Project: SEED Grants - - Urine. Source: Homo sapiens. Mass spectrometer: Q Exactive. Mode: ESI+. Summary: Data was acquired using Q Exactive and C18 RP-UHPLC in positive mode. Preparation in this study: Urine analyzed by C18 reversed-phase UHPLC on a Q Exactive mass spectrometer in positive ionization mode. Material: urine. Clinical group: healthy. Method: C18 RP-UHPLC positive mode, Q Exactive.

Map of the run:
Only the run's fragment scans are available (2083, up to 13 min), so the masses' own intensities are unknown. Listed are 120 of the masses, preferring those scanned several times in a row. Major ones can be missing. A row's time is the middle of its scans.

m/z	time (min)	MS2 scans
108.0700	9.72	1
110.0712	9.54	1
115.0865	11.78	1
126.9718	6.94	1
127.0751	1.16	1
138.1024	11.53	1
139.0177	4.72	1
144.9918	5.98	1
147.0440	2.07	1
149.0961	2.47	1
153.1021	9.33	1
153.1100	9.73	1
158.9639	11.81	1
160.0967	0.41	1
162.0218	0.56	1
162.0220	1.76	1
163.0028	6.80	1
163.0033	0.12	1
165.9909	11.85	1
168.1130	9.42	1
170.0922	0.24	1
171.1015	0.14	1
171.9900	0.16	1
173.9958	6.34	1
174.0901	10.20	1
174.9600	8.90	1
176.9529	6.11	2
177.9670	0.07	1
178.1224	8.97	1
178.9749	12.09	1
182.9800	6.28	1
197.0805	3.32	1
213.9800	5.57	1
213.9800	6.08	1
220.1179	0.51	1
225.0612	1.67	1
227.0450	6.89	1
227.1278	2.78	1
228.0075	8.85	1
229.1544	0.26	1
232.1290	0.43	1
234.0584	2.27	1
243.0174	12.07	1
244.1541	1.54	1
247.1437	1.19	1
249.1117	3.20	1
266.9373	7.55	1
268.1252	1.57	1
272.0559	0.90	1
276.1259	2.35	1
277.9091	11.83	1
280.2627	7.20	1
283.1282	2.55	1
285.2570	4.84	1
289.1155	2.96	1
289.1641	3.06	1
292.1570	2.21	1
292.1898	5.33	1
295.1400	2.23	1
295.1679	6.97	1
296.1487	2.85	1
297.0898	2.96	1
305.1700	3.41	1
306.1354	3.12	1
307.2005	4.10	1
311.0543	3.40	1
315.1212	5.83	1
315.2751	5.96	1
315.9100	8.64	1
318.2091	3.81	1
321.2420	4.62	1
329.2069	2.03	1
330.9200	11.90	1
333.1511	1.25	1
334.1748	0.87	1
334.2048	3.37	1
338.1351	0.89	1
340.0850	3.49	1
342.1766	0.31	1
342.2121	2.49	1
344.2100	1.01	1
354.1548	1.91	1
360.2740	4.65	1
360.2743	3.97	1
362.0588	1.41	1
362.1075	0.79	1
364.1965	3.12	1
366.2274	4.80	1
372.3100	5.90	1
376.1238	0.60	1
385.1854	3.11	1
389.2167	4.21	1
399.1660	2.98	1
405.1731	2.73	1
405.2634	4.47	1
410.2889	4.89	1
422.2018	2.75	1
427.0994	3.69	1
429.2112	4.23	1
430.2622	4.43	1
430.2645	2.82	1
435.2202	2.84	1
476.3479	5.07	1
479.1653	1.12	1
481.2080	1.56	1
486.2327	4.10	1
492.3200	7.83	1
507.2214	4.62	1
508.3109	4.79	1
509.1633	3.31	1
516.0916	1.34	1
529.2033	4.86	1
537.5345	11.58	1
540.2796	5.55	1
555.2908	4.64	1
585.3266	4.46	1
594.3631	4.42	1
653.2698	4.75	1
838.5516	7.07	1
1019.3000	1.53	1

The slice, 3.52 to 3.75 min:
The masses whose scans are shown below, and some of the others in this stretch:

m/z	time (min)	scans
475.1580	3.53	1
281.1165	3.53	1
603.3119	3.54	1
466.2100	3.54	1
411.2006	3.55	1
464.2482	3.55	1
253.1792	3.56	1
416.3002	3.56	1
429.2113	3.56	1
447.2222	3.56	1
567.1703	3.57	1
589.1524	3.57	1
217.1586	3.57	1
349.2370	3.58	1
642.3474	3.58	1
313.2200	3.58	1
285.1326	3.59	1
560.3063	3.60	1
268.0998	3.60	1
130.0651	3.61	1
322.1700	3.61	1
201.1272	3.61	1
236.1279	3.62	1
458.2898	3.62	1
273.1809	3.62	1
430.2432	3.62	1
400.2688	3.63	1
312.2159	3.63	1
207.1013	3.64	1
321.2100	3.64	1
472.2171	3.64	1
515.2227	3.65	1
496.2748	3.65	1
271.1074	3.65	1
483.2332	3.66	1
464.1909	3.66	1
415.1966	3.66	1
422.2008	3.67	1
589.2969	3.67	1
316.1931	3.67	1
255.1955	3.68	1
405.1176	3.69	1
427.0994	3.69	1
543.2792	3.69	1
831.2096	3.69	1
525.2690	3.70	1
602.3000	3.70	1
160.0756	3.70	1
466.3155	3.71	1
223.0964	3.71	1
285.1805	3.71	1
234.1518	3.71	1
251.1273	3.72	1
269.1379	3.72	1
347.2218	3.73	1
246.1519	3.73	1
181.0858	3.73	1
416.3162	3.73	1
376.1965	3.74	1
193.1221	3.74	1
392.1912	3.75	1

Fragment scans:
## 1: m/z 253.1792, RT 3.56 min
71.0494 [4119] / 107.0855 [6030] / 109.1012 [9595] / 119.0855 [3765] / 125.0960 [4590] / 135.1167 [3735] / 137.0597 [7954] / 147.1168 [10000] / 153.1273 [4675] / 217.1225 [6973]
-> The ion is C15H25O3+.
Annotated peaks:
- m/z 71.0494 C4H7O+
- m/z 107.0855 C8H11+
- m/z 109.1012 C8H13+
- m/z 119.0855 C9H11+
- m/z 125.0960 C8H13O+
- m/z 135.1167 C10H15+
- m/z 137.0597 C8H9O2+
- m/z 147.1168 C11H15+
- m/z 153.1273 C10H17O+

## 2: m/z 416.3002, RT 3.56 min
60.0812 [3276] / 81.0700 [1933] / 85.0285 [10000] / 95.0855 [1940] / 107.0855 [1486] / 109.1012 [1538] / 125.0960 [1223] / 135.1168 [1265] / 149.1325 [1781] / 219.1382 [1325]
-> Fragments are those of a acylcarnitine. Mass fits CAR 15:1;O2, C22H41NO6, as [M+H]+.
Annotated peaks:
- m/z 60.0812 C3H10N+
- m/z 81.0700 C6H9+
- m/z 85.0285 C4H5O2+
- m/z 95.0855 C7H11+
- m/z 107.0855 C8H11+
- m/z 109.1012 C8H13+
- m/z 125.0960 C8H13O+
- m/z 135.1168 C10H15+
- m/z 149.1325 C11H17+
- m/z 219.1382 C14H19O2+

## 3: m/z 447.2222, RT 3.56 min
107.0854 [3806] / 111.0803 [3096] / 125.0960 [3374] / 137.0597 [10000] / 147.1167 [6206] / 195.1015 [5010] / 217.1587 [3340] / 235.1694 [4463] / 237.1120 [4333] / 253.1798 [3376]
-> Likely formula C21H34O10 ([M+H]+, ion C21H35O10+).
Annotated peaks:
- m/z 107.0854 C8H11+
- m/z 111.0803 C7H11O+
- m/z 125.0960 C8H13O+
- m/z 137.0597 C8H9O2+
- m/z 147.1167 C11H15+
- m/z 195.1015 C11H15O3+
- m/z 217.1587 C15H21O+
- m/z 235.1694 C15H23O2+
- m/z 237.1120 C13H17O4+
- m/z 253.1798 C15H25O3+

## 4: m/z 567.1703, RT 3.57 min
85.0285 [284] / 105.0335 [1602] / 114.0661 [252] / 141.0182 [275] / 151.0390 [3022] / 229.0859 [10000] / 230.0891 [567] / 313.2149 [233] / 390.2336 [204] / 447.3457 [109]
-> The ion is C26H31O14+.
Annotated peaks:
- m/z 105.0335 C7H5O+
- m/z 151.0390 C8H7O3+
- m/z 229.0859 C14H13O3+

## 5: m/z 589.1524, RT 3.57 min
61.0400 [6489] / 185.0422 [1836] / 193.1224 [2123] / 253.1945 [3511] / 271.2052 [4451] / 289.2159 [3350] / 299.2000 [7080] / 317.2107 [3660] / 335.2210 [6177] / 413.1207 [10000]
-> Tentatively O=C(O)C1OC(Oc2ccc(C=Cc3cc(O)cc(OC4OC(CO)C(O)C(O)C4O)c3)cc2)C(O)C(O)C1O or a related isomer (C26H30O14, [M+Na]+).
Annotated peaks:
- m/z 185.0422 C6H10NaO5+
- m/z 193.1224 C12H17O2+
- m/z 253.1945 C19H25+
- m/z 271.2052 C19H27O+
- m/z 299.2000 C20H27O2+
- m/z 413.1207 C20H22NaO8+

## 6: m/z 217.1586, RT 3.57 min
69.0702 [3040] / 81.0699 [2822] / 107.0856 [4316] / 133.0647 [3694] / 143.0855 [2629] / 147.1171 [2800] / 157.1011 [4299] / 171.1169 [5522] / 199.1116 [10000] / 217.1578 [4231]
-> The ion is C15H21O+.
Annotated peaks:
- m/z 69.0702 C5H9+
- m/z 81.0699 C6H9+
- m/z 107.0856 C8H11+
- m/z 133.0647 C9H9O+
- m/z 143.0855 C11H11+
- m/z 147.1171 C11H15+
- m/z 157.1011 C12H13+
- m/z 171.1169 C13H15+
- m/z 217.1578 precursor

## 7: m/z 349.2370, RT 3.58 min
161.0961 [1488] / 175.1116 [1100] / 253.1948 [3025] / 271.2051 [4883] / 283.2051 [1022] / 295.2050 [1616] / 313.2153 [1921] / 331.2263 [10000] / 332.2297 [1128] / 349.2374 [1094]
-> The ion is C21H33O4+. Likely class: Steroids and steroid derivatives.
Annotated peaks:
- m/z 161.0961 C11H13O+
- m/z 175.1116 C12H15O+
- m/z 253.1948 C19H25+
- m/z 271.2051 C19H27O+
- m/z 283.2051 C20H27O+
- m/z 295.2050 C21H27O+
- m/z 313.2153 C21H29O2+
- m/z 331.2263 C21H31O3+
- m/z 349.2374 precursor

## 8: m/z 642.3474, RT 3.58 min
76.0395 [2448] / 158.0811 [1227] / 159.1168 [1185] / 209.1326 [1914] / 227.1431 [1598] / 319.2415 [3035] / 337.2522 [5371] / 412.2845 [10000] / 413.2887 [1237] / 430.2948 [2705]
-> Tentatively CC(CCC(=O)NCC(=O)O)C1CCC2C3C(O)CC4CC(OC5OC(C(=O)O)C(O)C(O)C5O)CCC4(C)C3CC(O)C12C or a related isomer (C32H51NO12, [M+H]+). Likely class: Steroids and steroid derivatives.
Possible structures for C32H51NO12 [M+H]+ (probability):
- CC(CCC(=O)NCC(=O)O)C1CCC2C3C(O)CC4CC(OC5OC(C(=O)O)C(O)C(O)C5O)CCC4(C)C3CC(O)C12C 0.19
- CC(CCC(=O)NCC(=O)O)C1CCC2C3CCC4CC(OC5OC(C(=O)O)C(O)C(O)C5O)CC(O)C4(C)C3CC(O)C12C 0.04
- CC(CCC(=O)NCC(=O)O)C1CCC2C3C(O)CC4CC(O)CCC4(C)C3CC(OC3OC(C(=O)O)C(O)C(O)C3O)C12C (in silico) 0.03
- other 0.74
Annotated peaks:
- m/z 76.0395 C2H6NO2+
- m/z 158.0811 C7H12NO3+
- m/z 159.1168 C12H15+
- m/z 209.1326 C16H17+
- m/z 227.1431 C16H19O+
- m/z 319.2415 C24H31+
- m/z 337.2522 C24H33O+
- m/z 412.2845 C26H38NO3+
- m/z 430.2948 C26H40NO4+

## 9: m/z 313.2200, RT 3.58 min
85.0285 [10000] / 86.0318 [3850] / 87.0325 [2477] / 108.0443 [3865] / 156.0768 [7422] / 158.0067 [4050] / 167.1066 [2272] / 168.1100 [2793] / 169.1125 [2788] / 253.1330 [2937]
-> Ion formula probably C17H30NO4+. What was isolated is the M+1 isotope of that ion.

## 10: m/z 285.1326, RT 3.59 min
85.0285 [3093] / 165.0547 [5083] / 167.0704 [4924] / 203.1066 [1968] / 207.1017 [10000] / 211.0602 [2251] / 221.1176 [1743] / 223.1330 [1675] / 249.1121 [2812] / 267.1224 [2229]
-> Likely formula C14H20O6 ([M+H]+, ion C14H21O6+).
Possible structures for C14H20O6 [M+H]+ (probability):
- Cc1c(CCCC(C)O)oc(CCC(=O)O)c1C(=O)O 0.21
- other 0.79
Annotated peaks:
- m/z 85.0285 C4H5O2+
- m/z 165.0547 C9H9O3+
- m/z 167.0704 C9H11O3+
- m/z 203.1066 C13H15O2+
- m/z 207.1017 C12H15O3+
- m/z 211.0602 C10H11O5+
- m/z 221.1176 C13H17O3+
- m/z 223.1330 C13H19O3+
- m/z 249.1121 C14H17O4+
- m/z 267.1224 C14H19O5+

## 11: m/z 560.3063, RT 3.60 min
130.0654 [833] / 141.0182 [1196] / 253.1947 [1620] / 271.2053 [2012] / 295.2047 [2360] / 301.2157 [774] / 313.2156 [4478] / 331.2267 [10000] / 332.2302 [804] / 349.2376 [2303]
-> Likely formula C27H42O11 ([M+NH4]+, ion C27H46NO11+).
Possible structures for C27H42O11 [M+NH4]+ (probability):
- CC12CCC(OC3OC(C(=O)O)C(O)C(O)C3O)CC1CCC1C2C(O)CC2(C)C1CCC2(O)C(=O)CO 0.12
- Cortolone-3-glucuronide, CC12CC(OC3OC(C(=O)O)C(O)C(O)C3O)CCC1CCC1C2C(=O)CC2(C)C1CCC2(O)C(O)CO 0.09
- other 0.79
Annotated peaks:
- m/z 141.0182 C6H5O4+
- m/z 253.1947 C19H25+
- m/z 271.2053 C19H27O+
- m/z 295.2047 C21H27O+
- m/z 301.2157 C20H29O2+
- m/z 331.2267 C21H31O3+
- m/z 349.2376 C21H33O4+

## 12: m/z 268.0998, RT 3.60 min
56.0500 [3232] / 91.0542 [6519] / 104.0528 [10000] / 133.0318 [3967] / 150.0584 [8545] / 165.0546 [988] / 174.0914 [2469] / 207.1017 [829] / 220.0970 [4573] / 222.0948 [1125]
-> [M+H]+ of C13H17NO3S; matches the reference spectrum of CSCCC(NC(=O)Cc1ccccc1)C(=O)O. No standard was run, so an isomer is possible.
Annotated peaks:
- m/z 56.0500 C3H6N+
- m/z 91.0542 C7H7+ benzyl/tropylium
- m/z 104.0528 C4H10NS+
- m/z 133.0318 C5H9O2S+
- m/z 150.0584 C5H12NO2S+
- m/z 174.0914 C11H12NO+
- m/z 220.0970 C12H14NO3+
- m/z 222.0948 C12H16NOS+

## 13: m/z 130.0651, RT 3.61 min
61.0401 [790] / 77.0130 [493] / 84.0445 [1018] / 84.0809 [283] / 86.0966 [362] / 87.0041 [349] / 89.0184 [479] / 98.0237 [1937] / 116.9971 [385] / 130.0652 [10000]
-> Ion formula probably C9H8N+. May be an in-source fragment.

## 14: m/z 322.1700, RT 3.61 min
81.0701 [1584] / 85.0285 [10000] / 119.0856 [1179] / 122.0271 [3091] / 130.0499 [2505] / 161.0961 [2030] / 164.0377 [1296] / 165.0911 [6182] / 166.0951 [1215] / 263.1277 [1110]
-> Fragments with one fitting formula: 130.0499 C5H8NO3+, 119.0856 C9H11+, 85.0285 C4H5O2+, 81.0701 C6H9+.

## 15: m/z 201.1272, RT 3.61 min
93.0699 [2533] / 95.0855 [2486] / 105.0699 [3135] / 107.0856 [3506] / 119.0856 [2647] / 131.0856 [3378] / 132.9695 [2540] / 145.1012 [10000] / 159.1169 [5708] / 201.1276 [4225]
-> The ion is C14H17O+.
Annotated peaks:
- m/z 93.0699 C7H9+
- m/z 95.0855 C7H11+
- m/z 105.0699 C8H9+
- m/z 107.0856 C8H11+
- m/z 119.0856 C9H11+
- m/z 131.0856 C10H11+
- m/z 145.1012 C11H13+
- m/z 159.1169 C12H15+
- m/z 201.1276 precursor

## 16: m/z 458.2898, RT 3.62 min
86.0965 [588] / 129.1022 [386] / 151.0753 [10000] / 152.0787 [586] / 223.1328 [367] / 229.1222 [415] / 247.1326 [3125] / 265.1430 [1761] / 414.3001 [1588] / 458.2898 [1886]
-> Ion formula probably C27H40NO5+.
Annotated peaks:
- m/z 86.0965 C5H12N+
- m/z 151.0753 C9H11O2+
- m/z 229.1222 C15H17O2+
- m/z 247.1326 C15H19O3+
- m/z 265.1430 C15H21O4+
- m/z 414.3001 C26H40NO3+
- m/z 458.2898 precursor

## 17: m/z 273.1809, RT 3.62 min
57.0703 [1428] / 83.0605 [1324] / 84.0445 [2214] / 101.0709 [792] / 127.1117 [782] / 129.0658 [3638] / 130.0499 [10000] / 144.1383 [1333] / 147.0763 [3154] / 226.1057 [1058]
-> [M+H]+ of C13H24N2O4; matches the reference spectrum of CCCCCCCC(=O)NC(CCC(N)=O)C(=O)O. Regioisomers cannot be ruled out by MS2.
Annotated peaks:
- m/z 57.0703 C4H9+
- m/z 83.0605 C4H7N2+
- m/z 84.0445 C4H6NO+
- m/z 101.0709 C4H9N2O+
- m/z 127.1117 C8H15O+
- m/z 129.0658 C5H9N2O2+
- m/z 130.0499 C5H8NO3+
- m/z 144.1383 C8H18NO+
- m/z 147.0763 C5H11N2O3+

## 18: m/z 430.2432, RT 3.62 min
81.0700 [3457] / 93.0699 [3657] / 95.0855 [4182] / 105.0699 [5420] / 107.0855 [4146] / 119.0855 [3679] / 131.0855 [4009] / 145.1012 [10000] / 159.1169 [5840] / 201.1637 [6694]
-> Likely formula C21H32O8 ([M+NH4]+, ion C21H36NO8+).
Annotated peaks:
- m/z 81.0700 C6H9+
- m/z 93.0699 C7H9+
- m/z 95.0855 C7H11+
- m/z 105.0699 C8H9+
- m/z 107.0855 C8H11+
- m/z 119.0855 C9H11+
- m/z 131.0855 C10H11+
- m/z 145.1012 C11H13+
- m/z 159.1169 C12H15+
- m/z 201.1637 C15H21+

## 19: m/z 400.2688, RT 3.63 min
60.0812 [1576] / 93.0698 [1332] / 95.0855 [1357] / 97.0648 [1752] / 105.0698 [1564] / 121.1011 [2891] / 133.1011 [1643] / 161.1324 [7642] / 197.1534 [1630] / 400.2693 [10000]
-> Tentatively the lipid CAR 14:2;O2 (C21H37NO6, [M+H]+).
Annotated peaks:
- m/z 60.0812 C3H10N+
- m/z 93.0698 C7H9+
- m/z 95.0855 C7H11+
- m/z 97.0648 C6H9O+
- m/z 105.0698 C8H9+
- m/z 121.1011 C9H13+
- m/z 133.1011 C10H13+
- m/z 161.1324 C12H17+
- m/z 197.1534 C12H21O2+
- m/z 400.2693 precursor

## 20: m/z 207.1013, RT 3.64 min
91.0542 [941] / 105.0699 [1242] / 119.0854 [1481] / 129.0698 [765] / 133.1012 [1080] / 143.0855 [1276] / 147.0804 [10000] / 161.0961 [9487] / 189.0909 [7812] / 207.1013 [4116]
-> Level 3: related to the [M+H]+ ion of 7,8-dihydroxy-3,5,7-trimethyl-8H-isochromen-6-one, CC1=CC2=C(C)C(=O)C(C)(O)C(O)C2=CO1, with -O (-15.9949 Da). Formula C12H14O3, [M+H]+. Likely change: one oxygen fewer (a deoxy form). The formula is firmer than the structure.
Annotated peaks:
- m/z 91.0542 C7H7+
- m/z 105.0699 C8H9+
- m/z 119.0854 C9H11+
- m/z 129.0698 C10H9+
- m/z 133.1012 C10H13+
- m/z 143.0855 C11H11+
- m/z 147.0804 C10H11O+
- m/z 161.0961 C11H13O+
- m/z 189.0909 C12H13O2+
- m/z 207.1013 precursor

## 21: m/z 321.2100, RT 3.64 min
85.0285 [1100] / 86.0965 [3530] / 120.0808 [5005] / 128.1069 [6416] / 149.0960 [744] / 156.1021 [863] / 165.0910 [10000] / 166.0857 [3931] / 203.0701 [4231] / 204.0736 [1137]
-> Fragments with one fitting formula: 120.0808 C8H10N+, 86.0965 C5H12N+, 85.0285 C4H5O2+. Often a marker: 120.0808 (phenylalanine immonium), 86.0965 (leucine or isoleucine immonium); isomers are possible.

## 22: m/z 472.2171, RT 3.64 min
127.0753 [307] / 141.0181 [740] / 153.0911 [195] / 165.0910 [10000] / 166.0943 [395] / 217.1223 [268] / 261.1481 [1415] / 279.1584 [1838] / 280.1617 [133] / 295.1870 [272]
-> [M+NH4]+ of C22H30O10; probably alpha-CEHC glucuronide, Cc1c(C)c2c(c(C)c1OC1OC(C(=O)O)C(O)C(O)C1O)CCC(C)(CCC(=O)O)O2 or a near isomer. Likely class: Organooxygen compounds.
Possible structures for C22H30O10 [M+NH4]+ (probability):
- alpha-CEHC glucuronide, Cc1c(C)c2c(c(C)c1OC1OC(C(=O)O)C(O)C(O)C1O)CCC(C)(CCC(=O)O)O2 0.36
- other 0.64
Annotated peaks:
- m/z 141.0181 C6H5O4+
- m/z 165.0910 C10H13O2+
- m/z 261.1481 C16H21O3+
- m/z 279.1584 C16H23O4+

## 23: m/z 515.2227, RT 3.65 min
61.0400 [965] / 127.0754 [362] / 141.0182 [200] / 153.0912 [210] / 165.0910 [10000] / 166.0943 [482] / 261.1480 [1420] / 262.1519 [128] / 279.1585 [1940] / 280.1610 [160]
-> Candidate ion formulas, none certain: C23H35N2O11+, score 0.66. Assuming C23H35N2O11+: fragments: 279.1585 C16H23O4+, 261.1480 C16H21O3+, 165.0910 C10H13O2+.

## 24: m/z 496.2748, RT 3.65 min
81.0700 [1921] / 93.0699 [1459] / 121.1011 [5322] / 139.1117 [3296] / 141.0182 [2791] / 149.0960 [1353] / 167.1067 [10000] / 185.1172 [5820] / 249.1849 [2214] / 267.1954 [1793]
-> Likely formula C22H38O11 ([M+NH4]+, ion C22H42NO11+).
Annotated peaks:
- m/z 81.0700 C6H9+
- m/z 93.0699 C7H9+
- m/z 121.1011 C9H13+
- m/z 139.1117 C9H15O+
- m/z 141.0182 C6H5O4+
- m/z 149.0960 C10H13O+
- m/z 167.1067 C10H15O2+
- m/z 185.1172 C10H17O3+
- m/z 249.1849 C16H25O2+
- m/z 267.1954 C16H27O3+

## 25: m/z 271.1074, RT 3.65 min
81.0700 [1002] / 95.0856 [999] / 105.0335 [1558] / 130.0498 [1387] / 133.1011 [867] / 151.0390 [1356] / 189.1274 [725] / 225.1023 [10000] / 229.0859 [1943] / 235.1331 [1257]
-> Ion formula probably C15H15N2O3+.
Annotated peaks:
- m/z 81.0700 C6H9+
- m/z 95.0856 C7H11+
- m/z 105.0335 C7H5O+
- m/z 130.0498 C5H8NO3+
- m/z 151.0390 C8H7O3+
- m/z 225.1023 C14H13N2O+
- m/z 229.0859 C14H13O3+

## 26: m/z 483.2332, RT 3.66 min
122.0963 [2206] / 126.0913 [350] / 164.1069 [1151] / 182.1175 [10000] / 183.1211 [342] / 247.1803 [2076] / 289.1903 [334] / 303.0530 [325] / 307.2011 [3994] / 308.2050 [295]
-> Ion formula probably C23H35N2O9+. This ion alone may not settle the call.
Annotated peaks:
- m/z 122.0963 C8H12N+
- m/z 164.1069 C10H14NO+
- m/z 182.1175 C10H16NO2+
- m/z 247.1803 C15H23N2O+
- m/z 307.2011 C17H27N2O3+

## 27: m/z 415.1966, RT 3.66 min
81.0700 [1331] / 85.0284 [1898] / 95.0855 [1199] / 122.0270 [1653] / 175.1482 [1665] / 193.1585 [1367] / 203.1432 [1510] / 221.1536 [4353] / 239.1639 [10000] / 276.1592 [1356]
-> The ion is C20H31O9+.
Annotated peaks:
- m/z 81.0700 C6H9+
- m/z 85.0284 C4H5O2+
- m/z 95.0855 C7H11+
- m/z 175.1482 C13H19+
- m/z 193.1585 C13H21O+
- m/z 203.1432 C14H19O+
- m/z 221.1536 C14H21O2+
- m/z 239.1639 C14H23O3+

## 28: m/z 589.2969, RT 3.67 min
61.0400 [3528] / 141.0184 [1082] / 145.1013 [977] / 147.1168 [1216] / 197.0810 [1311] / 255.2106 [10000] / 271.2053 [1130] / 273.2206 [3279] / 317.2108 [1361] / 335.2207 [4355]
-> Fragments with one fitting formula: 147.1168 C11H15+, 145.1013 C11H13+, 141.0184 C6H5O4+. Candidate ion formulas, none certain: C27H45N2O12+, score 0.20.

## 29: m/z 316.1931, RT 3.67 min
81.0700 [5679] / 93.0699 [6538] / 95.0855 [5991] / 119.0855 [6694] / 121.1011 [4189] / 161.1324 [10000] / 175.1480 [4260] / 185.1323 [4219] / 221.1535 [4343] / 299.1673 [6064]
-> Ion formula probably C16H30NO3S+.
Annotated peaks:
- m/z 81.0700 C6H9+
- m/z 93.0699 C7H9+
- m/z 95.0855 C7H11+
- m/z 119.0855 C9H11+
- m/z 121.1011 C9H13+
- m/z 161.1324 C12H17+
- m/z 175.1480 C13H19+
- m/z 185.1323 C14H17+
- m/z 221.1535 C14H21O2+
- m/z 299.1673 C16H27O3S+

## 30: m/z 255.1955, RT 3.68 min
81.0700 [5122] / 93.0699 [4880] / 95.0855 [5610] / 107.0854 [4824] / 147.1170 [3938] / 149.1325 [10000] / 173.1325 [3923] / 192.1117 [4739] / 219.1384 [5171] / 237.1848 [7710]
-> The ion is C15H27O3+.
Annotated peaks:
- m/z 81.0700 C6H9+
- m/z 93.0699 C7H9+
- m/z 95.0855 C7H11+
- m/z 107.0854 C8H11+
- m/z 149.1325 C11H17+
- m/z 173.1325 C13H17+
- m/z 237.1848 C15H25O2+

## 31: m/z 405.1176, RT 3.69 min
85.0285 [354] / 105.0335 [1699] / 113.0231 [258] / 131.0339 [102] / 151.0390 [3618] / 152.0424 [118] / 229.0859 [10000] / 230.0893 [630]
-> Likely formula C20H20O9 ([M+H]+, ion C20H21O9+).
Possible structures for C20H20O9 [M+H]+ (probability):
- COc1ccc(C(=O)c2ccccc2)c(OC2OC(C(=O)O)C(O)C(O)C2O)c1 (in silico) 0.20
- other 0.80
Annotated peaks:
- m/z 105.0335 C7H5O+
- m/z 151.0390 C8H7O3+
- m/z 229.0859 C14H13O3+

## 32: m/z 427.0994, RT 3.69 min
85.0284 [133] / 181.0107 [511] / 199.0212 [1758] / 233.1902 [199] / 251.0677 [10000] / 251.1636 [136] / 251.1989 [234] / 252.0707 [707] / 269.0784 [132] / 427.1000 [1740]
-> Appears at about the same time as scan 31, and together they fit one molecule, C20H20O9, as [M+H]+ there and [M+Na]+ here. Tentatively Resveratrol-3-O-glucuronide, O=C(O)C1OC(Oc2cc(O)cc(C=Cc3ccc(O)cc3)c2)C(O)C(O)C1O or a related isomer (C20H20O9, [M+Na]+).
Annotated peaks:
- m/z 181.0107 C6H6NaO5+
- m/z 199.0212 C6H8NaO6+
- m/z 251.0677 C14H12NaO3+
- m/z 427.1000 precursor

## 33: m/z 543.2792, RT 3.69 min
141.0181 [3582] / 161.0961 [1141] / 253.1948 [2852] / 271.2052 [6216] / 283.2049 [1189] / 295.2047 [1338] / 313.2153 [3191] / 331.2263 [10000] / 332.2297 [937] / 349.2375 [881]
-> Likely formula C27H42O11 ([M+H]+, ion C27H43O11+). Likely class: Steroids and steroid derivatives.
Possible structures for C27H42O11 [M+H]+ (probability):
- CC12CCC(OC3OC(C(=O)O)C(O)C(O)C3O)CC1CCC1C2C(=O)CC2(C)C1CCC2(O)C(O)CO 0.16
- Cortolone-3-glucuronide, CC12CC(OC3OC(C(=O)O)C(O)C(O)C3O)CCC1CCC1C2C(=O)CC2(C)C1CCC2(O)C(O)CO 0.07
- CC12CCC(O)CC1CCC1C2C(O)CC2(C)C1CCC2(O)C(=O)COC1OC(C(=O)O)C(O)C(O)C1O 0.04
- other 0.73
Annotated peaks:
- m/z 141.0181 C6H5O4+
- m/z 161.0961 C11H13O+
- m/z 253.1948 C19H25+
- m/z 271.2052 C19H27O+
- m/z 283.2049 C20H27O+
- m/z 295.2047 C21H27O+
- m/z 313.2153 C21H29O2+
- m/z 331.2263 C21H31O3+
- m/z 349.2375 C21H33O4+

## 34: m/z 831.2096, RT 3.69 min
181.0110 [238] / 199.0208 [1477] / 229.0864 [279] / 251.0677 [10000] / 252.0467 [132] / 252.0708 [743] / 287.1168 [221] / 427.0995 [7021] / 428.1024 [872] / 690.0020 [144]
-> Appears at about the same time as scan 32, and the two masses fit one molecule, C20H20O9, as [M+Na]+ there and [2M+Na]+ here. So this ion is probably C40H40NaO18+.
Annotated peaks:
- m/z 199.0208 C6H8NaO6+
- m/z 251.0677 C14H12NaO3+
- m/z 427.0995 C20H20NaO9+

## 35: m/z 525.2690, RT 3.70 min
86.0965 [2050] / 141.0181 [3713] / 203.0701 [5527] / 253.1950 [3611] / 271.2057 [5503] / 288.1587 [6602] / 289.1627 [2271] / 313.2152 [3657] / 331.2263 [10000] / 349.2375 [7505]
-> Neutral losses: C6H8O6 to 349.2375. Fragments with one fitting formula: 86.0965 C5H12N+. Often a marker: 86.0965 (leucine or isoleucine immonium); isomers are possible.

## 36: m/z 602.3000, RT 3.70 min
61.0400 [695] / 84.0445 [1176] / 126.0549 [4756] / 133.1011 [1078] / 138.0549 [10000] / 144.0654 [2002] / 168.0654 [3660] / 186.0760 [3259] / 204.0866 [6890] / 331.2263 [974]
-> Ion formula probably C29H48NO10S+.
Annotated peaks:
- m/z 84.0445 C4H6NO+
- m/z 126.0549 C6H8NO2+
- m/z 133.1011 C10H13+
- m/z 138.0549 C7H8NO2+
- m/z 144.0654 C6H10NO3+
- m/z 168.0654 C8H10NO3+
- m/z 186.0760 C8H12NO4+
- m/z 204.0866 C8H14NO5+
- m/z 331.2263 C21H31O3+

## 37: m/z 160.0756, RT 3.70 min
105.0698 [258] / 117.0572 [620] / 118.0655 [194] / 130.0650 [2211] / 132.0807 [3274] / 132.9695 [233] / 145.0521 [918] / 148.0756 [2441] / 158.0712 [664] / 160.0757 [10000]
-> The ion is C10H10NO+.
Annotated peaks:
- m/z 105.0698 C8H9+
- m/z 117.0572 C8H7N+•
- m/z 118.0655 C8H8N+
- m/z 130.0650 C9H8N+
- m/z 132.0807 C9H10N+
- m/z 145.0521 C9H7NO+•

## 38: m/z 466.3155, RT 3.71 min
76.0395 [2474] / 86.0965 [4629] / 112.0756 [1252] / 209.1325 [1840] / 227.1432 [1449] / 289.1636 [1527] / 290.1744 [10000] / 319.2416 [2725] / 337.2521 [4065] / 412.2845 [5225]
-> [M+H]+ of C26H43NO6: glycocholic acid, CC(CCC(=O)NCC(=O)O)C1CCC2C3C(O)CC4CC(O)CCC4(C)C3CC(O)C12C, or an isomer much like it. Likely class: Steroids and steroid derivatives.
Possible structures for C26H43NO6 [M+H]+ (probability):
- glycocholic acid, CC(CCC(=O)NCC(=O)O)C1CCC2C3C(O)CC4CC(O)CCC4(C)C3CC(O)C12C 0.46
- CC(CCC(=O)NCC(=O)O)C1CCC2C3(O)CCC4CC(O)CCC4(C)C3CC(O)C12C 0.12
- glycohyocholic acid, CC(CCC(=O)NCC(=O)O)C1CCC2C3C(O)C(O)C4CC(O)CCC4(C)C3CCC12C 0.05
- CC(CCC(=O)NCC(=O)O)C1CCC2C3CC(O)C4CC(O)CCC4(C)C3CC(O)C12C 0.04
- other 0.33
Annotated peaks:
- m/z 76.0395 C2H6NO2+
- m/z 86.0965 C5H12N+
- m/z 112.0756 C6H10NO+
- m/z 209.1325 C16H17+
- m/z 227.1432 C16H19O+
- m/z 289.1636 C14H25O6+
- m/z 290.1744 C17H24NO3+
- m/z 319.2416 C24H31+
- m/z 337.2521 C24H33O+
- m/z 412.2845 C26H38NO3+

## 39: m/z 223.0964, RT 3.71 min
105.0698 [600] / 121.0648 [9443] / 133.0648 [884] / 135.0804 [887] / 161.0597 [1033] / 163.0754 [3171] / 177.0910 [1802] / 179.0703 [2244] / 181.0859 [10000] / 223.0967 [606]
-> The ion is C12H15O4+.
Annotated peaks:
- m/z 105.0698 C8H9+
- m/z 121.0648 C8H9O+
- m/z 133.0648 C9H9O+
- m/z 135.0804 C9H11O+
- m/z 161.0597 C10H9O2+
- m/z 163.0754 C10H11O2+
- m/z 177.0910 C11H13O2+
- m/z 179.0703 C10H11O3+
- m/z 181.0859 C10H13O3+
- m/z 223.0967 precursor

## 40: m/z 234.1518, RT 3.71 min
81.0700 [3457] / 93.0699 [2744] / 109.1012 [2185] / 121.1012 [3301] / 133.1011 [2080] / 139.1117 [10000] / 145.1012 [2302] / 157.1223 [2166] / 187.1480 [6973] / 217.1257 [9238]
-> Ion formula probably C11H24NO2S+.
Annotated peaks:
- m/z 81.0700 C6H9+
- m/z 93.0699 C7H9+
- m/z 109.1012 C8H13+
- m/z 121.1012 C9H13+
- m/z 133.1011 C10H13+
- m/z 139.1117 C9H15O+
- m/z 157.1223 C9H17O2+
- m/z 217.1257 C11H21O2S+

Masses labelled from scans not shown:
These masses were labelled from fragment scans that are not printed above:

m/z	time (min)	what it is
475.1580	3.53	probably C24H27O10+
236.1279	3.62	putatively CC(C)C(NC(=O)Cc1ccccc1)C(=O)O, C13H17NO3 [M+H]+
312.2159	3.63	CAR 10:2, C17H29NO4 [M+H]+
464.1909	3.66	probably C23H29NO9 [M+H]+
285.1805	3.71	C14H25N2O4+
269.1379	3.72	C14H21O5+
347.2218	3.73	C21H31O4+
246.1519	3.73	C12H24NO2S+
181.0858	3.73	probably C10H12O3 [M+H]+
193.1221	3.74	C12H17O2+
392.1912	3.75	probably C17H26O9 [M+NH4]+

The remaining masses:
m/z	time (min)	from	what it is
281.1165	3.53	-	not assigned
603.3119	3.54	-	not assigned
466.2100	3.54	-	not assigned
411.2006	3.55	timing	probably [M+H-2H2O]+ of the molecule that gives 447.2222 (C21H34O10)
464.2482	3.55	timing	probably [M+NH4]+ of the molecule that gives 447.2222 (C21H34O10)
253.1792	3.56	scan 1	C15H25O3+
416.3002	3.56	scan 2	CAR 15:1;O2, C22H41NO6 [M+H]+
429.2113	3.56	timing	probably [M+H-H2O]+ of the molecule that gives 447.2222 (C21H34O10)
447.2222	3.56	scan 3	probably C21H34O10 [M+H]+
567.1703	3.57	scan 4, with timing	probably [M+H]+ of the molecule that gives 589.1524 (C26H30O14)
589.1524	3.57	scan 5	tentatively O=C(O)C1OC(Oc2ccc(C=Cc3cc(O)cc(OC4OC(CO)C(O)C(O)C4O)c3)cc2)C(O)C(O)C1O or an isomer, C26H30O14 [M+Na]+
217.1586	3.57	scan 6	C15H21O+
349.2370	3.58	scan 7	C21H33O4+
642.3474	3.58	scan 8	tentatively CC(CCC(=O)NCC(=O)O)C1CCC2C3C(O)CC4CC(OC5OC(C(=O)O)C(O)C(O)C5O)CCC4(C)C3CC(O)C12C or an isomer, C32H51NO12 [M+H]+
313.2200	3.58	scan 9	perhaps an isotope peak of C17H30NO4+
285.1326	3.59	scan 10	probably C14H20O6 [M+H]+
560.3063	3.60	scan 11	probably C27H42O11 [M+NH4]+
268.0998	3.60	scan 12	putatively CSCCC(NC(=O)Cc1ccccc1)C(=O)O, C13H17NO3S [M+H]+
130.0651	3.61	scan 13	tentatively C9H8N+
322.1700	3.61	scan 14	not assigned
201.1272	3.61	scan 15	C14H17O+
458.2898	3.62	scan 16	tentatively C27H40NO5+
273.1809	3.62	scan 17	putatively CCCCCCCC(=O)NC(CCC(N)=O)C(=O)O, C13H24N2O4 [M+H]+
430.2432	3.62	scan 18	probably C21H32O8 [M+NH4]+
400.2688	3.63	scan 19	tentatively CAR 14:2;O2, C21H37NO6 [M+H]+
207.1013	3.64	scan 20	probably C12H14O3 [M+H]+
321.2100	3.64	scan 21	not assigned
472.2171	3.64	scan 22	likely alpha-CEHC glucuronide or an isomer, C22H30O10 [M+NH4]+
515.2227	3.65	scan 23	not assigned
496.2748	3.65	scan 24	probably C22H38O11 [M+NH4]+
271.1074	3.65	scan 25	tentatively C15H15N2O3+
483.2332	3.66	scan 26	tentatively C23H35N2O9+
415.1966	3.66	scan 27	C20H31O9+
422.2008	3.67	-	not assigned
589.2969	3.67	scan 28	not assigned
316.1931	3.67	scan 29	tentatively C16H30NO3S+
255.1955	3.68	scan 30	C15H27O3+
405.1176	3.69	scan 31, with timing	probably [M+H]+ of the molecule that gives 427.0994 (tentatively Resveratrol-3-O-glucuronide or an isomer)
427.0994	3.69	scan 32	tentatively Resveratrol-3-O-glucuronide or an isomer, C20H20O9 [M+Na]+
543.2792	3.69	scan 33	probably C27H42O11 [M+H]+
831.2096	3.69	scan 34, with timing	probably [2M+Na]+ of the molecule that gives 427.0994 (tentatively Resveratrol-3-O-glucuronide or an isomer)
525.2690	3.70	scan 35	not assigned
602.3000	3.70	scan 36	tentatively C29H48NO10S+
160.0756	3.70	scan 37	C10H10NO+
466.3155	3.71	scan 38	glycocholic acid or an isomer, C26H43NO6 [M+H]+
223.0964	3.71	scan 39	C12H15O4+
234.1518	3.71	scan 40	tentatively C11H24NO2S+
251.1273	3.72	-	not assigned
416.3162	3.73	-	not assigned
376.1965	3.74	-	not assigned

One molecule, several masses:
- At 3.56 min, 4 masses probably come from one molecule, C21H34O10: 447.2222 [M+H]+, 464.2482 [M+NH4]+, 429.2113 [M+H-H2O]+ and 411.2006 [M+H-2H2O]+.
- At 3.57 min, 2 masses probably come from one molecule, tentatively O=C(O)C1OC(Oc2ccc(C=Cc3cc(O)cc(OC4OC(CO)C(O)C(O)C4O)c3)cc2)C(O)C(O)C1O or an isomer (C26H30O14): 589.1524 [M+Na]+ and 567.1703 [M+H]+.
- At 3.69 min, 3 masses probably come from one molecule, tentatively Resveratrol-3-O-glucuronide or an isomer (C20H20O9): 427.0994 [M+Na]+, 405.1176 [M+H]+ and 831.2096 [2M+Na]+.